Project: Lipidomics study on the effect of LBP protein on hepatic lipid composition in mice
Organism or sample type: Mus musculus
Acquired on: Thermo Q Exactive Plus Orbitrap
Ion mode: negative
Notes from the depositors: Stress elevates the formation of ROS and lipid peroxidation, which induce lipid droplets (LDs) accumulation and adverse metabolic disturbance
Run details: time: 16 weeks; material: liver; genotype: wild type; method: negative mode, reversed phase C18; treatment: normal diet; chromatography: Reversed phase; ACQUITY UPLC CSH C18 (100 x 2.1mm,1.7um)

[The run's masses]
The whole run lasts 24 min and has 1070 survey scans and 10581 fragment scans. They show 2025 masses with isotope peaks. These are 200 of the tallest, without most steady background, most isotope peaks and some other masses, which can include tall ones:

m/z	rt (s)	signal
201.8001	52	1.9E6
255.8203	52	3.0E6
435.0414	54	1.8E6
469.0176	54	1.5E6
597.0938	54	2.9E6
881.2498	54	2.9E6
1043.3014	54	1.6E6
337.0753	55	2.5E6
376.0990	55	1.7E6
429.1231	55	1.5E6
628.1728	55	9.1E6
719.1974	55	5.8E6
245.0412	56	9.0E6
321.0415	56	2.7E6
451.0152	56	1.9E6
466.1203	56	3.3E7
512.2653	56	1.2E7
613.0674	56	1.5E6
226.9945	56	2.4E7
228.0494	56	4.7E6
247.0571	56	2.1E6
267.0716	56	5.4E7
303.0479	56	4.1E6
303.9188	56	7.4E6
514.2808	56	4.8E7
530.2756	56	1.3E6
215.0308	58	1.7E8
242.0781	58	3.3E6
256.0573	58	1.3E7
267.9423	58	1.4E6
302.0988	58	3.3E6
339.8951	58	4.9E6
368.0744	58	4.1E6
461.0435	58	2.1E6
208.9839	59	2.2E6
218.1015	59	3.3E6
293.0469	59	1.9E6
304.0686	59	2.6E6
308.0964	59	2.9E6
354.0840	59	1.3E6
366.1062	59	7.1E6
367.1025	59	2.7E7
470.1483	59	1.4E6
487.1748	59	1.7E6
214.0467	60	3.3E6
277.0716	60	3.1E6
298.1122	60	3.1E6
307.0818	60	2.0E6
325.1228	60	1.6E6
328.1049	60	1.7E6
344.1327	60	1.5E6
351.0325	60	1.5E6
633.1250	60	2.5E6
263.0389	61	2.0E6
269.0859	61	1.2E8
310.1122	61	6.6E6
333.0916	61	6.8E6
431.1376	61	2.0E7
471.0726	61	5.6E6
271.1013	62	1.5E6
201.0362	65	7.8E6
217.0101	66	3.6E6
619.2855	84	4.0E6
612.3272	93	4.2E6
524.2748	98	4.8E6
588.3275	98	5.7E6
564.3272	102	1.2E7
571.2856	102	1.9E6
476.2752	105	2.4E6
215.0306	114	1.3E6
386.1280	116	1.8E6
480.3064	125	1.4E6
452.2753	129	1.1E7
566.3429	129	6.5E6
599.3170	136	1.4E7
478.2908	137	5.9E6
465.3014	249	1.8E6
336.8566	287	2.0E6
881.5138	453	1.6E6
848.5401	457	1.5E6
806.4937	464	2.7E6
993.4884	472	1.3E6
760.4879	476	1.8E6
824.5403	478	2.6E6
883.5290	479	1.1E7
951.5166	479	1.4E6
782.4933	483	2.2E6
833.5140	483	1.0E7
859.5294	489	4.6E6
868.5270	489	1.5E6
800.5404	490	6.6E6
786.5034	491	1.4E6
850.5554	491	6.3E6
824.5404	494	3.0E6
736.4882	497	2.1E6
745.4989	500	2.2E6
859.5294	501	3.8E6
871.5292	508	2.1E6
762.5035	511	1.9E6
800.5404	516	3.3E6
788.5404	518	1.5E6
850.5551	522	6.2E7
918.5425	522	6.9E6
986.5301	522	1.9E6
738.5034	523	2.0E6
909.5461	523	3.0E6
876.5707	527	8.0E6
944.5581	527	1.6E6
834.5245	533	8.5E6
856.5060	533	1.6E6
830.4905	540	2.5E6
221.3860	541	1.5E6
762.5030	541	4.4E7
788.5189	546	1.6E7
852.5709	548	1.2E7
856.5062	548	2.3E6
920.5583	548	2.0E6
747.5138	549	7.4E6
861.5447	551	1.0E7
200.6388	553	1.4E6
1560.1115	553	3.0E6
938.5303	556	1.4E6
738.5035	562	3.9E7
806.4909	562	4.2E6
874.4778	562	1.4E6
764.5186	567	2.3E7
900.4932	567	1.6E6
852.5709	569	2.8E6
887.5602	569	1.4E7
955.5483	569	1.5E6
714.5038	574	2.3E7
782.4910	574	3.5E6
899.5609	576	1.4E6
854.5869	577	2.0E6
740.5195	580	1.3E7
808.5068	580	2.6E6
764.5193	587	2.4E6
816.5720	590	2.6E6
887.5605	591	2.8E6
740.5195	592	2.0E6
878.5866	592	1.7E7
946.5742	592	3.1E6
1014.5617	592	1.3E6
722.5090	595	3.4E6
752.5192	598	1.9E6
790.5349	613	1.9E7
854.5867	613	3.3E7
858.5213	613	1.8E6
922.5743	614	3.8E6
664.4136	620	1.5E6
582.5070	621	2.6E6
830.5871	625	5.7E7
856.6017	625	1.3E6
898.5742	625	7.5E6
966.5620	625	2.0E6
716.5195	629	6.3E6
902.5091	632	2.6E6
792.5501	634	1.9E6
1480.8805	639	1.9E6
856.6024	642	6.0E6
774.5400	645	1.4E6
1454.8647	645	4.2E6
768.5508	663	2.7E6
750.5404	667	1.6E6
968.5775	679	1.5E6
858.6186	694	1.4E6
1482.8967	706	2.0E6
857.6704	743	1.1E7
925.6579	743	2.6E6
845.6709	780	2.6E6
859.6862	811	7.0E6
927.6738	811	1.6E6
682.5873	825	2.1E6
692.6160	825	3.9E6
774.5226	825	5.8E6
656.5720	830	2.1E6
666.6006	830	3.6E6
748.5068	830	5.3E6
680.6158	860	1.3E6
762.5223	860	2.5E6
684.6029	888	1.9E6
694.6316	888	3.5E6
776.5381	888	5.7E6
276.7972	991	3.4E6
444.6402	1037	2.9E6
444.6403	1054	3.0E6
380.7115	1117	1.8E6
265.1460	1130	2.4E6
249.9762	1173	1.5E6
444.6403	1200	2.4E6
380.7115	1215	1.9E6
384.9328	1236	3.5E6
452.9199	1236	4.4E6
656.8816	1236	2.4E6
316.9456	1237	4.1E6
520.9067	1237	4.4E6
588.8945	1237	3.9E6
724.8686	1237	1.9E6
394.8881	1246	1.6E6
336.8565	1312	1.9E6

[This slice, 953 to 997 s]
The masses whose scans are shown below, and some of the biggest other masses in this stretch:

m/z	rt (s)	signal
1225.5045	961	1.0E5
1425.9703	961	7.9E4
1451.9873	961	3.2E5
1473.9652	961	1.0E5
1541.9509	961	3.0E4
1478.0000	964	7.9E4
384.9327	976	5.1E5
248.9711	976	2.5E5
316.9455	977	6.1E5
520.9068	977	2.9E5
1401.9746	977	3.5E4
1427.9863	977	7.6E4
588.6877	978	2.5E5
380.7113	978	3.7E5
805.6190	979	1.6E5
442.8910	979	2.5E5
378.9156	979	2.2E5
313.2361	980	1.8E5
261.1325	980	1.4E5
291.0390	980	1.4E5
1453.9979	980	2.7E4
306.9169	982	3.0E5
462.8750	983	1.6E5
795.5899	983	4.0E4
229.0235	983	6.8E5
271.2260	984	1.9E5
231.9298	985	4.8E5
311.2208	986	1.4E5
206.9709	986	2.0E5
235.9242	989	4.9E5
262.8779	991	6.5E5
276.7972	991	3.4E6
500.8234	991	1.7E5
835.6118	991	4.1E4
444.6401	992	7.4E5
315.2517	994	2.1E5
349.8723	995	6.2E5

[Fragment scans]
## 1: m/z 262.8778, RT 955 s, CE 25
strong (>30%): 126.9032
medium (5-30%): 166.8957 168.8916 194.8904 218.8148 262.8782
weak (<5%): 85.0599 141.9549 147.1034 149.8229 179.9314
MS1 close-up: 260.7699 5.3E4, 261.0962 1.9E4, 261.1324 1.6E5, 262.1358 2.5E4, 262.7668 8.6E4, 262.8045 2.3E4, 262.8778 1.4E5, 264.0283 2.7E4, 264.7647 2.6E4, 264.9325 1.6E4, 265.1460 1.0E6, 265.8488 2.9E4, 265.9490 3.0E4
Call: Likely inorganic or metal-containing ion.

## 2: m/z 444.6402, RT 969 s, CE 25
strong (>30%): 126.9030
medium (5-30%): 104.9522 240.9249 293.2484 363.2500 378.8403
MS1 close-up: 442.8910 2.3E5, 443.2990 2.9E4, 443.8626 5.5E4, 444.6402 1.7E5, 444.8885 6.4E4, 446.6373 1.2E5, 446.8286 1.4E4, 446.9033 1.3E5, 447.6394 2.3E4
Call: Likely inorganic or metal-containing ion. A better scan would help confirm this.

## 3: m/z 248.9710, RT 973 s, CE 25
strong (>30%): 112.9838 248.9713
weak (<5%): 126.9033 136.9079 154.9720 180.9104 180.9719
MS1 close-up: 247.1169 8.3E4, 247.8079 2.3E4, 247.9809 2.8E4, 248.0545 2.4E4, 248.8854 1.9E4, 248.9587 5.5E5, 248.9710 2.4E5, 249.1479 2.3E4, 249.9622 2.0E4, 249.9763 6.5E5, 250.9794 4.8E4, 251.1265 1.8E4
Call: Likely inorganic or metal-containing ion. A better scan would help confirm this. The spectrum may be mixed.

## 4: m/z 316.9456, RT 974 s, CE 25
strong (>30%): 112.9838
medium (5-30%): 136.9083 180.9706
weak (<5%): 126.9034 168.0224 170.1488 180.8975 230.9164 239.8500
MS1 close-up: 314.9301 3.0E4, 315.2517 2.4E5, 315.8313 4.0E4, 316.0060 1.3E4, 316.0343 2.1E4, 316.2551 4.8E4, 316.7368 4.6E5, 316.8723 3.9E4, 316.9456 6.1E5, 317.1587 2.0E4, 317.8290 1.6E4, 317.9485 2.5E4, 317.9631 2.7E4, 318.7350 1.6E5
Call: Likely inorganic or metal-containing ion.

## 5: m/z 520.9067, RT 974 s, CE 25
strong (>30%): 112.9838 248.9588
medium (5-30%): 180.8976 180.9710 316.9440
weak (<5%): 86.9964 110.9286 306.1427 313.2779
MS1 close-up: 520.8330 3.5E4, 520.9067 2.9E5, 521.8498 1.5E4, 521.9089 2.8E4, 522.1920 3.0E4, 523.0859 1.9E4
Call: Likely inorganic or metal-containing ion.

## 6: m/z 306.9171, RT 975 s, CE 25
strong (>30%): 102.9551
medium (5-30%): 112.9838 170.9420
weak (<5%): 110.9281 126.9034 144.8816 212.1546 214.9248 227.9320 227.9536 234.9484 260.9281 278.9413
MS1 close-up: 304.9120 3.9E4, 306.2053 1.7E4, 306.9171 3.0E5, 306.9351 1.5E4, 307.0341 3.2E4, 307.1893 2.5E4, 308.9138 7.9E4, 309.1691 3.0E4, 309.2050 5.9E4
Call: Likely inorganic or metal-containing ion.

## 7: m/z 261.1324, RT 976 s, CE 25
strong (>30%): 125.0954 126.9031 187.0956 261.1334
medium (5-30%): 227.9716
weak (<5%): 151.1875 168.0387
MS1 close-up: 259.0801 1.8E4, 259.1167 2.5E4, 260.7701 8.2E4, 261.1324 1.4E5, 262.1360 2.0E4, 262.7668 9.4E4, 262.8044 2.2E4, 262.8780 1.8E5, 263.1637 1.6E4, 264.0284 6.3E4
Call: Best ion formula, uncertain: C12H21O6-. A better scan would help confirm this.
Peak formulas, by exact mass: 261.1334: C12H21O6- (precursor); 187.0956: C9H15O4- (C3H6O2 lost); 125.0954: C8H13O-

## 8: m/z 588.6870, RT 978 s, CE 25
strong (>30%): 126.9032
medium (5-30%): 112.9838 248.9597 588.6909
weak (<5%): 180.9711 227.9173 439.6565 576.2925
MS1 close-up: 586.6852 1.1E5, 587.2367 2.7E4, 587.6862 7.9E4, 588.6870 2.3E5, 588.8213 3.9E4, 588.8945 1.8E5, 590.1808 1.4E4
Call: Likely inorganic or metal-containing ion.

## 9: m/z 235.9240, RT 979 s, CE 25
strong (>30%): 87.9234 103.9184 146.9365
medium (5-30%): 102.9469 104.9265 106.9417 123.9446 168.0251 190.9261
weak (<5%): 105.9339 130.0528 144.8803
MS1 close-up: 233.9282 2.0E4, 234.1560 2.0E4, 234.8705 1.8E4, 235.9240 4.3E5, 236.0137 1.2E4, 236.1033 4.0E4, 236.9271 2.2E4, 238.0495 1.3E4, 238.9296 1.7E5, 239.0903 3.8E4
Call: Likely inorganic or metal-containing ion.

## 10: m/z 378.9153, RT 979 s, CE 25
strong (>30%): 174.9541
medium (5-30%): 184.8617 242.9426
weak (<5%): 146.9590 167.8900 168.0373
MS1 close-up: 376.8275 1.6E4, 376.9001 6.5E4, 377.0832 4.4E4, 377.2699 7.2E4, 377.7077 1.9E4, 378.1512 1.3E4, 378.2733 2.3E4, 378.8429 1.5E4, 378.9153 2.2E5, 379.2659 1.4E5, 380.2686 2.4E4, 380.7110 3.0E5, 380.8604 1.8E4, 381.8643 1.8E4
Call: Likely inorganic or metal-containing ion. A better scan would help confirm this.

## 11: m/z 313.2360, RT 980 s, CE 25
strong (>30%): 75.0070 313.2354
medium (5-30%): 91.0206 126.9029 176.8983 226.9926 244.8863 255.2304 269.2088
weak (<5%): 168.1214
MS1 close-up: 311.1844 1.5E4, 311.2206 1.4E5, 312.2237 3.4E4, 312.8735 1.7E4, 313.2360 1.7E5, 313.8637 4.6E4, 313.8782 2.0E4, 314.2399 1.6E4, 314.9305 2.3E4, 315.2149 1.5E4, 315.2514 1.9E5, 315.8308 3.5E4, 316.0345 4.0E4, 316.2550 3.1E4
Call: Best ion formula, uncertain: C18H33O4-.

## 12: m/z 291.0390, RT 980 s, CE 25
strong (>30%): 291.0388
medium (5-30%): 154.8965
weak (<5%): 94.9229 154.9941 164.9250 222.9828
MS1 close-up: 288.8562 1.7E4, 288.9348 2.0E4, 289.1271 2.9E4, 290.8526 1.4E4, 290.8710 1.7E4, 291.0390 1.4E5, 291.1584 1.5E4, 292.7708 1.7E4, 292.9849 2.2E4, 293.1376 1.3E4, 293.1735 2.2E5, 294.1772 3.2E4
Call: Likely inorganic or metal-containing ion.

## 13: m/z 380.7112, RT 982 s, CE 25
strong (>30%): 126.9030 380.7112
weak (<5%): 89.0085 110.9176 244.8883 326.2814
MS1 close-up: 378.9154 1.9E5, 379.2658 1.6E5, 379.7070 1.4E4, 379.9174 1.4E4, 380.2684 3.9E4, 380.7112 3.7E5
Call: Likely inorganic or metal-containing ion.

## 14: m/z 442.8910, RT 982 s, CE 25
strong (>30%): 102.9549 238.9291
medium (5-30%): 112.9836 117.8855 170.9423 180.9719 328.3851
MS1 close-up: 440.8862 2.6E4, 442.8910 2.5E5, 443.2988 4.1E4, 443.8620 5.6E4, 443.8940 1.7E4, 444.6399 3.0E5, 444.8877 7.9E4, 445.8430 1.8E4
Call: Likely inorganic or metal-containing ion.

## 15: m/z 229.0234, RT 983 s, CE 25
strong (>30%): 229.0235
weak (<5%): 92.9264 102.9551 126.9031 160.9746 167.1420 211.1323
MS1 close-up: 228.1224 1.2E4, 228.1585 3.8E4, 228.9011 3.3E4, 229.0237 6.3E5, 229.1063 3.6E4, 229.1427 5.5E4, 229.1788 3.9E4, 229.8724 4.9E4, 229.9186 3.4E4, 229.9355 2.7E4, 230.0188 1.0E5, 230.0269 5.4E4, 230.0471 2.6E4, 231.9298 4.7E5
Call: Likely inorganic or metal-containing ion.

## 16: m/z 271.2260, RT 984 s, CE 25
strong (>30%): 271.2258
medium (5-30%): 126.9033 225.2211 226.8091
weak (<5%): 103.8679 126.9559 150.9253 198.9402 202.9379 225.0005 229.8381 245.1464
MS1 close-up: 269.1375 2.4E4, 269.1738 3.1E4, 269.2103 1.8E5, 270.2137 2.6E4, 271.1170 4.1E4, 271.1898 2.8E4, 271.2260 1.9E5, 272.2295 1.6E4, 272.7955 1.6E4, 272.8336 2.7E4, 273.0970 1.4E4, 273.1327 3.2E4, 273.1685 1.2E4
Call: Best ion formula, uncertain: C16H31O3-. A better scan would help confirm this.

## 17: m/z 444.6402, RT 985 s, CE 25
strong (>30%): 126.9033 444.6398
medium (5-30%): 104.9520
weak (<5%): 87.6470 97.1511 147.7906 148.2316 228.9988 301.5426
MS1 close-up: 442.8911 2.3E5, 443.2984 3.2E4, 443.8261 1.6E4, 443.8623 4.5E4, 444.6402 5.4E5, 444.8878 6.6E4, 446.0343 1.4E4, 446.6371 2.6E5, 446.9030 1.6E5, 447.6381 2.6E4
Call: Likely inorganic or metal-containing ion. A better scan would help confirm this.

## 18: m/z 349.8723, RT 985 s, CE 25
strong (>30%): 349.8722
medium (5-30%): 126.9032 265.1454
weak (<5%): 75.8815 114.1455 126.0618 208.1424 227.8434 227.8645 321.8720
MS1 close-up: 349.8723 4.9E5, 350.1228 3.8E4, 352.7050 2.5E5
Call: Likely inorganic or metal-containing ion. A better scan would help confirm this.

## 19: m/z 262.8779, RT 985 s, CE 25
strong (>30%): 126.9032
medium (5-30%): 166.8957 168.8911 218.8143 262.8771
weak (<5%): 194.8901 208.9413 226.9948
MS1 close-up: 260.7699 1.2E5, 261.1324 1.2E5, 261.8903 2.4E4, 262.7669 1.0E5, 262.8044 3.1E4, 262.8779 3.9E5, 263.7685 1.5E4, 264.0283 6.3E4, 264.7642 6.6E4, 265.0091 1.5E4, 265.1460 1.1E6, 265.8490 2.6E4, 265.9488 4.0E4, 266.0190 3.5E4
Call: Likely inorganic or metal-containing ion.

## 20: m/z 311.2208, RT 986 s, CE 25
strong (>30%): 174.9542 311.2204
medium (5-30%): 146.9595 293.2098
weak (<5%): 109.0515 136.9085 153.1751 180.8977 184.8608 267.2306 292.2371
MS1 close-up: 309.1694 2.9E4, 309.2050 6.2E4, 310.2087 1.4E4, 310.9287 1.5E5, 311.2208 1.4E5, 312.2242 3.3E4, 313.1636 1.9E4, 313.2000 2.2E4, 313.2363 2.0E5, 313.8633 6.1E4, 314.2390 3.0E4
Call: Best ion formula, uncertain: C18H31O4-. Some main peaks are unassigned, so the spectrum may be mixed. The spectrum may be mixed.

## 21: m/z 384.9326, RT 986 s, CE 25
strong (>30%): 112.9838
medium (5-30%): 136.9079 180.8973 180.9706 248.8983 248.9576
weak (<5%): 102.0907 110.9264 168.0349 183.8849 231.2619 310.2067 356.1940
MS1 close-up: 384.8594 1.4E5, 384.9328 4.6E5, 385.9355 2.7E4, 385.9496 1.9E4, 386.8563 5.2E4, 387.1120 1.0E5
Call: Likely inorganic or metal-containing ion.

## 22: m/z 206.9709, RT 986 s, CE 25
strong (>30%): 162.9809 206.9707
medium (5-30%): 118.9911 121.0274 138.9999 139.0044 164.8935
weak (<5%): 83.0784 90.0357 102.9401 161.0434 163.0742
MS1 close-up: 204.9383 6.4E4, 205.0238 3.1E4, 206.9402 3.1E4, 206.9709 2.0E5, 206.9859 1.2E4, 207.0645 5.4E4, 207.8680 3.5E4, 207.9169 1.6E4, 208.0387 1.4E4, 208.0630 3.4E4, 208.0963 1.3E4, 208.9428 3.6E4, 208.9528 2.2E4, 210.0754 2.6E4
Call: Likely inorganic or metal-containing ion.

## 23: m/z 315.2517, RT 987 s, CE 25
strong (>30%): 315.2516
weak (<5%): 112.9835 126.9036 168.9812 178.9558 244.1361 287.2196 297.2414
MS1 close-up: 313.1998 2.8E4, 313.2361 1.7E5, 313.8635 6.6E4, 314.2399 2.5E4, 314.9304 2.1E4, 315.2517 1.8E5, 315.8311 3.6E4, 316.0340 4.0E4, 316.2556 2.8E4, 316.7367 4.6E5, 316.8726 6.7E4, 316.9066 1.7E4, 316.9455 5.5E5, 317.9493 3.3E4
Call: Best ion formula, uncertain: C18H35O4-. A better scan would help confirm this.

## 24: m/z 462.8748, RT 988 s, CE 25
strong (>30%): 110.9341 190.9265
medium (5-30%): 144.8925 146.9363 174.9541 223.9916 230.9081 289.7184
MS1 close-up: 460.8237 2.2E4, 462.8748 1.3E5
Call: Likely inorganic or metal-containing ion.

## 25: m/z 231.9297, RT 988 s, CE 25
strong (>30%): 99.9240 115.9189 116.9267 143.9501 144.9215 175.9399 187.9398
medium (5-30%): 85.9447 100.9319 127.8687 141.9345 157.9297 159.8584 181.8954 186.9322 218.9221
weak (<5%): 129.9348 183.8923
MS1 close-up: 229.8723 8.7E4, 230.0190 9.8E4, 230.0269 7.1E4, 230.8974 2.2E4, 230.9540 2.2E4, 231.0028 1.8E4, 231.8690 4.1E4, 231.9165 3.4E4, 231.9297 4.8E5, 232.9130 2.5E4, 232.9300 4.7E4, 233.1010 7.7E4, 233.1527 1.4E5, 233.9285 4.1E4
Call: Likely inorganic or metal-containing ion.

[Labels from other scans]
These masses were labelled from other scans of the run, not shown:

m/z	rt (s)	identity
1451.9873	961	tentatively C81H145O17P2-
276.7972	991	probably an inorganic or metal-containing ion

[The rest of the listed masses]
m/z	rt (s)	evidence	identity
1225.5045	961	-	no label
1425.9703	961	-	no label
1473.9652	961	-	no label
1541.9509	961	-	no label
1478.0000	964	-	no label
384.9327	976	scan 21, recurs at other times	probably an inorganic or metal-containing ion (perhaps background, or a peak's tail)
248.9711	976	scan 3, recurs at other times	probably an inorganic or metal-containing ion (perhaps background, or a peak's tail)
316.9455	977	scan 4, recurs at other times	probably an inorganic or metal-containing ion (perhaps background, or a peak's tail)
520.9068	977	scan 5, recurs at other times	probably an inorganic or metal-containing ion (perhaps background, or a peak's tail)
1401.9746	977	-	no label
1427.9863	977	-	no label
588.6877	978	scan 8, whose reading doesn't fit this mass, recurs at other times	no label (perhaps background, or a peak's tail)
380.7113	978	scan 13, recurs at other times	probably an inorganic or metal-containing ion (perhaps background, or a peak's tail)
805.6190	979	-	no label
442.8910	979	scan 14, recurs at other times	probably an inorganic or metal-containing ion (perhaps background, or a peak's tail)
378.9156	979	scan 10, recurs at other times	probably an inorganic or metal-containing ion (perhaps background, or a peak's tail)
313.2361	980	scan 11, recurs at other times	tentatively C18H33O4- (perhaps background, or a peak's tail)
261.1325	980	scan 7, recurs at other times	tentatively C12H21O6- (perhaps background, or a peak's tail)
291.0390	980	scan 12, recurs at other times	probably an inorganic or metal-containing ion (perhaps background, or a peak's tail)
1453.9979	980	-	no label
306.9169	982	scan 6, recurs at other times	probably an inorganic or metal-containing ion (perhaps background, or a peak's tail)
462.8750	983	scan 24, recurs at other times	probably an inorganic or metal-containing ion (perhaps background, or a peak's tail)
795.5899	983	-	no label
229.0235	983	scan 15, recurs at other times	probably an inorganic or metal-containing ion (perhaps background, or a peak's tail)
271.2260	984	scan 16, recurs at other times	tentatively C16H31O3- (perhaps background, or a peak's tail)
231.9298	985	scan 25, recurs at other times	probably an inorganic or metal-containing ion (perhaps background, or a peak's tail)
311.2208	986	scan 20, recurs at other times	tentatively C18H31O4- (the spectrum may be mixed) (perhaps background, or a peak's tail)
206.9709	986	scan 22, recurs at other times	probably an inorganic or metal-containing ion (perhaps background, or a peak's tail)
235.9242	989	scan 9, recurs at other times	probably an inorganic or metal-containing ion (perhaps background, or a peak's tail)
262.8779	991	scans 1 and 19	probably an inorganic or metal-containing ion
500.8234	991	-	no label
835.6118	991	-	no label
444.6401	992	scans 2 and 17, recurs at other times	probably an inorganic or metal-containing ion (perhaps background, or a peak's tail)
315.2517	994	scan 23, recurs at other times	tentatively C18H35O4- (perhaps background, or a peak's tail)
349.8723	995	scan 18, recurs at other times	probably an inorganic or metal-containing ion (perhaps background, or a peak's tail)